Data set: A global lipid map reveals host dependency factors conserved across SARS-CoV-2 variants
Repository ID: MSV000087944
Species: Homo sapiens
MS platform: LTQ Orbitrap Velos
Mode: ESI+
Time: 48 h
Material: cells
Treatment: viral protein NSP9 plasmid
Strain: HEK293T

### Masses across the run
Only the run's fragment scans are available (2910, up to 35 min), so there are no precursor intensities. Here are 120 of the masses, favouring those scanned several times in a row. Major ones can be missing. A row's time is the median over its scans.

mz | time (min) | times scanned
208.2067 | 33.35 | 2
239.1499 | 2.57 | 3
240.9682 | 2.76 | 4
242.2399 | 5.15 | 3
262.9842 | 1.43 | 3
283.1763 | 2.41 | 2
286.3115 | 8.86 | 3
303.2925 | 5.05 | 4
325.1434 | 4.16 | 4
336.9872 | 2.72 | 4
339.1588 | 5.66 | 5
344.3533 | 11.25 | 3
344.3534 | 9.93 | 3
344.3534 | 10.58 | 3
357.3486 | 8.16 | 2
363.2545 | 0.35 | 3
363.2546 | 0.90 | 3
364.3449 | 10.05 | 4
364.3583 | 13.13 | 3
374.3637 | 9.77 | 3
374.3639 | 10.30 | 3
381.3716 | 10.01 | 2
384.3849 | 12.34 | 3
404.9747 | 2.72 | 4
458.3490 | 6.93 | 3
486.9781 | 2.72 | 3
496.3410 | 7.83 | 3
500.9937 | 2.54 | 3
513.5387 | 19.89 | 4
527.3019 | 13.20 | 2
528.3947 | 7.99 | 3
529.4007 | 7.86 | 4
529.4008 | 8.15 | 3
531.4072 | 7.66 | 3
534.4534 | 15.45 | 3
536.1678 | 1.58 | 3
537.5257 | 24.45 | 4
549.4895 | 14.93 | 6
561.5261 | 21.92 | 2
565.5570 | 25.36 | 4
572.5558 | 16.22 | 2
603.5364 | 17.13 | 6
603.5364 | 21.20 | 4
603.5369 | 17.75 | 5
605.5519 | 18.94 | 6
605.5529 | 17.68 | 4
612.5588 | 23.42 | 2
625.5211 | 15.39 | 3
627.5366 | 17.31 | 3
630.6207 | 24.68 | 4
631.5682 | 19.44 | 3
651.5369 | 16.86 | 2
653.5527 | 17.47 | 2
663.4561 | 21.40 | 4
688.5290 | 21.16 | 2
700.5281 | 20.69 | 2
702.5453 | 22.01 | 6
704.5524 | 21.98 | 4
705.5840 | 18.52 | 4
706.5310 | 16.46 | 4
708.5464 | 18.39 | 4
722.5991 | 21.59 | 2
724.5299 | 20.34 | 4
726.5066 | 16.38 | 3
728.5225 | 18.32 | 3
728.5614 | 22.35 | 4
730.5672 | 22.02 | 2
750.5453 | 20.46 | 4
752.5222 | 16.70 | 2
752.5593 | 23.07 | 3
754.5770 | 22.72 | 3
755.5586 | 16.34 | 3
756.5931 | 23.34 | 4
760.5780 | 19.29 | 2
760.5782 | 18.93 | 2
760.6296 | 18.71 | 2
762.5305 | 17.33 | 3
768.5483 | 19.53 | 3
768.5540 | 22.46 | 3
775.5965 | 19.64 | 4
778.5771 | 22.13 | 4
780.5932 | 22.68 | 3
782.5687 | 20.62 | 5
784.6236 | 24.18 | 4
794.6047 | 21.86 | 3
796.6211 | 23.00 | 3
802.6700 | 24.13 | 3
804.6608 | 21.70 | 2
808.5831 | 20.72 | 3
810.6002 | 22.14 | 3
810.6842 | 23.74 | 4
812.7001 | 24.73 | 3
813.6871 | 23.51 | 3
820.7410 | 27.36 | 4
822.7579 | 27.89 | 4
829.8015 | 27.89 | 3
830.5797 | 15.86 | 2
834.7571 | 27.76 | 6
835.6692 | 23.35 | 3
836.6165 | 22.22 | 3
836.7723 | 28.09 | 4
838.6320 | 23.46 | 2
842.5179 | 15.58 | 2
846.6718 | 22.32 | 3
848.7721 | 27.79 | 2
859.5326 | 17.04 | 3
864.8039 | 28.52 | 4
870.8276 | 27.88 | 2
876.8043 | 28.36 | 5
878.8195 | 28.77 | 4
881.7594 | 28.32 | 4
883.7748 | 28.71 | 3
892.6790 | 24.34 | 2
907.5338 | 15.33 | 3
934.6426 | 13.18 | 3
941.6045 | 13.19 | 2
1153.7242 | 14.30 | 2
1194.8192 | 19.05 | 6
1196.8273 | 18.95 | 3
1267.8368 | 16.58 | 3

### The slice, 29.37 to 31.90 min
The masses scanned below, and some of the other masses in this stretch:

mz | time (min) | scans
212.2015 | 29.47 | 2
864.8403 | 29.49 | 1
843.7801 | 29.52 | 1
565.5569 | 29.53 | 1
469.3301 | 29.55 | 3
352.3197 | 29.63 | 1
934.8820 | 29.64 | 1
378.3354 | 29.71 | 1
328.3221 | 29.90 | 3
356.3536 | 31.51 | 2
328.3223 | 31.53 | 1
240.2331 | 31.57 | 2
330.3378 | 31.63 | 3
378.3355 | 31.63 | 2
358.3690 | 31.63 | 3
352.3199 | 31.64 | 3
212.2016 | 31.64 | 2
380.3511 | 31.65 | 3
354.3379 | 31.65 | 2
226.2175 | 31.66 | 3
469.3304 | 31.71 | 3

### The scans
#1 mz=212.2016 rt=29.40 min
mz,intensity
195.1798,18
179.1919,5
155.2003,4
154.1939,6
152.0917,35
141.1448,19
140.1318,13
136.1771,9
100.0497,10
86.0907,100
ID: Composition C13H26NO+; not identified further. This scan alone may not settle the call. Much of the strong signal is not assigned to this ion.

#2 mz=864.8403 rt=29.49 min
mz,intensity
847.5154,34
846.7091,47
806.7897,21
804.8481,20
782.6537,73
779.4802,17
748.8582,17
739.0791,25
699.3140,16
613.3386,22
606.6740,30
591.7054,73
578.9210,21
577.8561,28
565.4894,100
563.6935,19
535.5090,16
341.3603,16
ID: Best ion formula, uncertain: C55H110NO5+. This scan alone may not settle the call.

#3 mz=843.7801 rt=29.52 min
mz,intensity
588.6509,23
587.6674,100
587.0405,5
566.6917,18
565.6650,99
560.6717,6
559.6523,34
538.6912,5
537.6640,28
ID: Best ion formula, uncertain: C53H104NaO5+. Another ion of the same compound would help confirm this.

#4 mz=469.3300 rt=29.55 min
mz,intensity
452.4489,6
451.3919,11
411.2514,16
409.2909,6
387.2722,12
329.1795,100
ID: Best ion formula, uncertain: C28H46NaO4+. This scan alone may not settle the call. Much of the strong signal is not assigned to this ion.

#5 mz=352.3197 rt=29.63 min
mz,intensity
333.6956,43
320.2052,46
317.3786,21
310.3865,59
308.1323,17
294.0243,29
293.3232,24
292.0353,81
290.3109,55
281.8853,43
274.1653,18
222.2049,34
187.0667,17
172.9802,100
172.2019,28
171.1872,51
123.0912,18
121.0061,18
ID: Best ion formula, uncertain: C20H43NNaO2+. Another ion of the same compound would help confirm this. Much of the strong signal is not assigned to this ion.

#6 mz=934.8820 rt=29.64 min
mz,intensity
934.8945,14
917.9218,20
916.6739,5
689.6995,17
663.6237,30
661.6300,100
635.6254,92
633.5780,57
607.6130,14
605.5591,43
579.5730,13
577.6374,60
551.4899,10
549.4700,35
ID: Best ion formula, uncertain: C59H116NO6+.

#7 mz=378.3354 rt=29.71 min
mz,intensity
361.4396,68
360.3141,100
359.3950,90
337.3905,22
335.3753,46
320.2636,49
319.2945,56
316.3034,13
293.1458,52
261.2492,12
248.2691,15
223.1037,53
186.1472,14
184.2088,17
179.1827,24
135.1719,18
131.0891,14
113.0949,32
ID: Composition C22H45NNaO2+; not identified further. Another ion of the same compound would help confirm this. Much of the strong signal is not assigned to this ion.

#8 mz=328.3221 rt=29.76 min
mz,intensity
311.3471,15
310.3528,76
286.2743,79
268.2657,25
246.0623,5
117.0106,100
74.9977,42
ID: Best ion formula, uncertain: C20H42NO2+. Much of the strong signal is not assigned to this ion.

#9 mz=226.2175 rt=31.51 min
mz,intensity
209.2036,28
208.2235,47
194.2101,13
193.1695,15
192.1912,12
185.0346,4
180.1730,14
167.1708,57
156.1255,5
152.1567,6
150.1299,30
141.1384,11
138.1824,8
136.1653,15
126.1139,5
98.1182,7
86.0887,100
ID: Best ion formula, uncertain: C14H28NO+. This scan alone may not settle the call. Much of the strong signal is not assigned to this ion.

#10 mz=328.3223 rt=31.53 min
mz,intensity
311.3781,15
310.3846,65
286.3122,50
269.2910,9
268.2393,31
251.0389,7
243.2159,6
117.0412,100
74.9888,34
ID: Best ion formula, uncertain: C20H42NO2+. Much of the strong signal is not assigned to this ion.

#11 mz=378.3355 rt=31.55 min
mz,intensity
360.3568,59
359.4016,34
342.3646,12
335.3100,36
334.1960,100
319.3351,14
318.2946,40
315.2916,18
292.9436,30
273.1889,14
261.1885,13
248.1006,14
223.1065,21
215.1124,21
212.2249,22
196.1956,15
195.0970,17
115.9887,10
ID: Composition C22H45NNaO2+; not identified further. Another ion of the same compound would help confirm this. Much of the strong signal is not assigned to this ion.

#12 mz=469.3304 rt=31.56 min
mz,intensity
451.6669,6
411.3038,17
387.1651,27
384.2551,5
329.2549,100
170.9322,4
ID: Best ion formula, uncertain: C28H46NaO4+. This scan alone may not settle the call. Much of the strong signal is not assigned to this ion.

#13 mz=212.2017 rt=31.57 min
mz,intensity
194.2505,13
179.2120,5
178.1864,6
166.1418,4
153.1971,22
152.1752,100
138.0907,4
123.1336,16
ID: Best ion formula, uncertain: C13H26NO+. This scan alone may not settle the call. Much of the strong signal is not assigned to this ion.

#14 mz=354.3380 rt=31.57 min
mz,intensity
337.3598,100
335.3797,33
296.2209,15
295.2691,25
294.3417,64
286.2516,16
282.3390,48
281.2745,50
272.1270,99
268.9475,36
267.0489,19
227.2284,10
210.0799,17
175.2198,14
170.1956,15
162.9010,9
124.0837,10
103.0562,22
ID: Best ion formula, uncertain: C22H44NO2+. This scan alone may not settle the call. Much of the strong signal is not assigned to this ion.

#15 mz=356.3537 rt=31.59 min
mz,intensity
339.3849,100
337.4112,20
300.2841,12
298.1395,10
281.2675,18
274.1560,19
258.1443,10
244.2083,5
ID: Best ion formula, uncertain: C22H46NO2+. Much of the strong signal is not assigned to this ion.

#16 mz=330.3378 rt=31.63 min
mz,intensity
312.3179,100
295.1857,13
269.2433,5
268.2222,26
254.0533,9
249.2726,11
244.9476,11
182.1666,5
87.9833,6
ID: Best ion formula, uncertain: C20H44NO2+. Much of the strong signal is not assigned to this ion.

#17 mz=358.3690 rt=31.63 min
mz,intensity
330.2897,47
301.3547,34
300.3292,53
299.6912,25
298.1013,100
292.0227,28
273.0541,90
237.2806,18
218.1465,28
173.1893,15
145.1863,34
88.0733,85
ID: Best ion formula, uncertain: C22H48NO2+.

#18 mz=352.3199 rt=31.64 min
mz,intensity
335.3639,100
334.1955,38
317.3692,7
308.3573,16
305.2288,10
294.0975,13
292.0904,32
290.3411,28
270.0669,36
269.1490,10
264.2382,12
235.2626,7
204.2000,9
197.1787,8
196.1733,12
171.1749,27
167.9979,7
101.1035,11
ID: Composition C20H43NNaO2+; not identified further. Another ion of the same compound would help confirm this. Much of the strong signal is not assigned to this ion.

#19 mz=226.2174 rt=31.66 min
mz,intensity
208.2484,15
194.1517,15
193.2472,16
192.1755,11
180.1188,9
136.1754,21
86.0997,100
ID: Best ion formula, uncertain: C14H28NO+. This scan alone may not settle the call. Much of the strong signal is not assigned to this ion.

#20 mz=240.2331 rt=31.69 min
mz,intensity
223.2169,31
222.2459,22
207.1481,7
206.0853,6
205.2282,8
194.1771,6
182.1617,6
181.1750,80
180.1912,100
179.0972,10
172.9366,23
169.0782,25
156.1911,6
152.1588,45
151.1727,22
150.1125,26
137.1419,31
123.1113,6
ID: Best ion formula, uncertain: C15H30NO+. This scan alone may not settle the call. Much of the strong signal is not assigned to this ion.

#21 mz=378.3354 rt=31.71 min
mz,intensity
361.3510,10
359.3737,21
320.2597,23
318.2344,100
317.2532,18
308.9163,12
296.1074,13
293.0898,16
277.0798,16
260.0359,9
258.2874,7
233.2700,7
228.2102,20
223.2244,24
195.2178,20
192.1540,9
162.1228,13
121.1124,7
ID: Best ion formula, uncertain: C22H45NNaO2+. Another ion of the same compound would help confirm this. Much of the strong signal is not assigned to this ion.

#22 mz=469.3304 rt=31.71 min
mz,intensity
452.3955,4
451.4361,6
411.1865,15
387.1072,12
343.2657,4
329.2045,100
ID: Best ion formula, uncertain: C28H46NaO4+. This scan alone may not settle the call. Much of the strong signal is not assigned to this ion.

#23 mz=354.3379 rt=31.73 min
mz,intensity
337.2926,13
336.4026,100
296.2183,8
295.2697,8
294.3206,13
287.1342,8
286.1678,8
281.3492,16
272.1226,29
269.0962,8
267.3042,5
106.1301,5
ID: Best ion formula, uncertain: C22H44NO2+. Much of the strong signal is not assigned to this ion.

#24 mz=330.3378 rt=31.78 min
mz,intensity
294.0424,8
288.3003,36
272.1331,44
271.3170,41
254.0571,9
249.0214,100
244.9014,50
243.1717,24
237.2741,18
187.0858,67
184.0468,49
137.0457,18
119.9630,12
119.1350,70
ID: Best ion formula, uncertain: C20H44NO2+. Much of the strong signal is not assigned to this ion.

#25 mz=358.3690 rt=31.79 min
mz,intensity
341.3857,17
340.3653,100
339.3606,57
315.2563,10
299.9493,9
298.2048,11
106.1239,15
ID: Composition C22H48NO2+; not identified further. This scan alone may not settle the call.

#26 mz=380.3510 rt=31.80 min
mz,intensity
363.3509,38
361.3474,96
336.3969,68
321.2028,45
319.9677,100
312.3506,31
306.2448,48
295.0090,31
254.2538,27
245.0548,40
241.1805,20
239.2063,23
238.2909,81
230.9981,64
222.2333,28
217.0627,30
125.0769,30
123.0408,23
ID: Best ion formula, uncertain: C22H47NNaO2+. Another ion of the same compound would help confirm this.

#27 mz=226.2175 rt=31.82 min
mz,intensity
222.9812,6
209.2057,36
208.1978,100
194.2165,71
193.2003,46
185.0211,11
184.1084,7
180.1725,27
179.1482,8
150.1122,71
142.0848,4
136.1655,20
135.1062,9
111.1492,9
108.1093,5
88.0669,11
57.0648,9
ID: Best ion formula, uncertain: C14H28NO+. This scan alone may not settle the call. Much of the strong signal is not assigned to this ion.

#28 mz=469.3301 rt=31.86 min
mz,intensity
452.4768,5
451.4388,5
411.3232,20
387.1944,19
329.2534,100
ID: Composition C28H46NaO4+; not identified further. This scan alone may not settle the call. Much of the strong signal is not assigned to this ion.

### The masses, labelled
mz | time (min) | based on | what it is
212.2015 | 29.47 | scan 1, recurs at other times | probably C13H26NO+ (the spectrum may be mixed) (perhaps background, or a peak's tail)
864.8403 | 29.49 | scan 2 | tentatively C55H110NO5+
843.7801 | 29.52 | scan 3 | tentatively C53H104NaO5+
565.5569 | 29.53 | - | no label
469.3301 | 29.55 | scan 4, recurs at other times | tentatively C28H46NaO4+ (the spectrum may be mixed) (perhaps background, or a peak's tail)
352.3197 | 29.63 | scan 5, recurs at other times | tentatively C20H43NNaO2+ (the spectrum may be mixed) (perhaps background, or a peak's tail)
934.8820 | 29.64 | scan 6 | tentatively C59H116NO6+
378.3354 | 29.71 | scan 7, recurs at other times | probably C22H45NNaO2+ (the spectrum may be mixed) (perhaps background, or a peak's tail)
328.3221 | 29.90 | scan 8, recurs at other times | tentatively C20H42NO2+ (the spectrum may be mixed) (perhaps background, or a peak's tail)
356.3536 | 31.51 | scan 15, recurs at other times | tentatively C22H46NO2+ (the spectrum may be mixed) (perhaps background, or a peak's tail)
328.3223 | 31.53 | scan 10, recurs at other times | tentatively C20H42NO2+ (the spectrum may be mixed) (perhaps background, or a peak's tail)
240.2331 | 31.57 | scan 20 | tentatively C15H30NO+ (the spectrum may be mixed)
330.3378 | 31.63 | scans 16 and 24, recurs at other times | tentatively C20H44NO2+ (the spectrum may be mixed) (perhaps background, or a peak's tail)
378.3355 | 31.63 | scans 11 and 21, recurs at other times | probably C22H45NNaO2+ (the spectrum may be mixed) (perhaps background, or a peak's tail)
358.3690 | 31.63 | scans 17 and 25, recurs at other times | tentatively C22H48NO2+ (perhaps background, or a peak's tail)
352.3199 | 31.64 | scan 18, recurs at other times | probably C20H43NNaO2+ (the spectrum may be mixed) (perhaps background, or a peak's tail)
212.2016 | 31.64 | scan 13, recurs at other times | tentatively C13H26NO+ (the spectrum may be mixed) (perhaps background, or a peak's tail)
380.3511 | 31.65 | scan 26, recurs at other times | tentatively C22H47NNaO2+ (perhaps background, or a peak's tail)
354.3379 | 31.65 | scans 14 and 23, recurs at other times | tentatively C22H44NO2+ (the spectrum may be mixed) (perhaps background, or a peak's tail)
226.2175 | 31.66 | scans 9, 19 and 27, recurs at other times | tentatively C14H28NO+ (the spectrum may be mixed) (perhaps background, or a peak's tail)
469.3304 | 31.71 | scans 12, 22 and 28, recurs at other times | tentatively C28H46NaO4+ (the spectrum may be mixed) (perhaps background, or a peak's tail)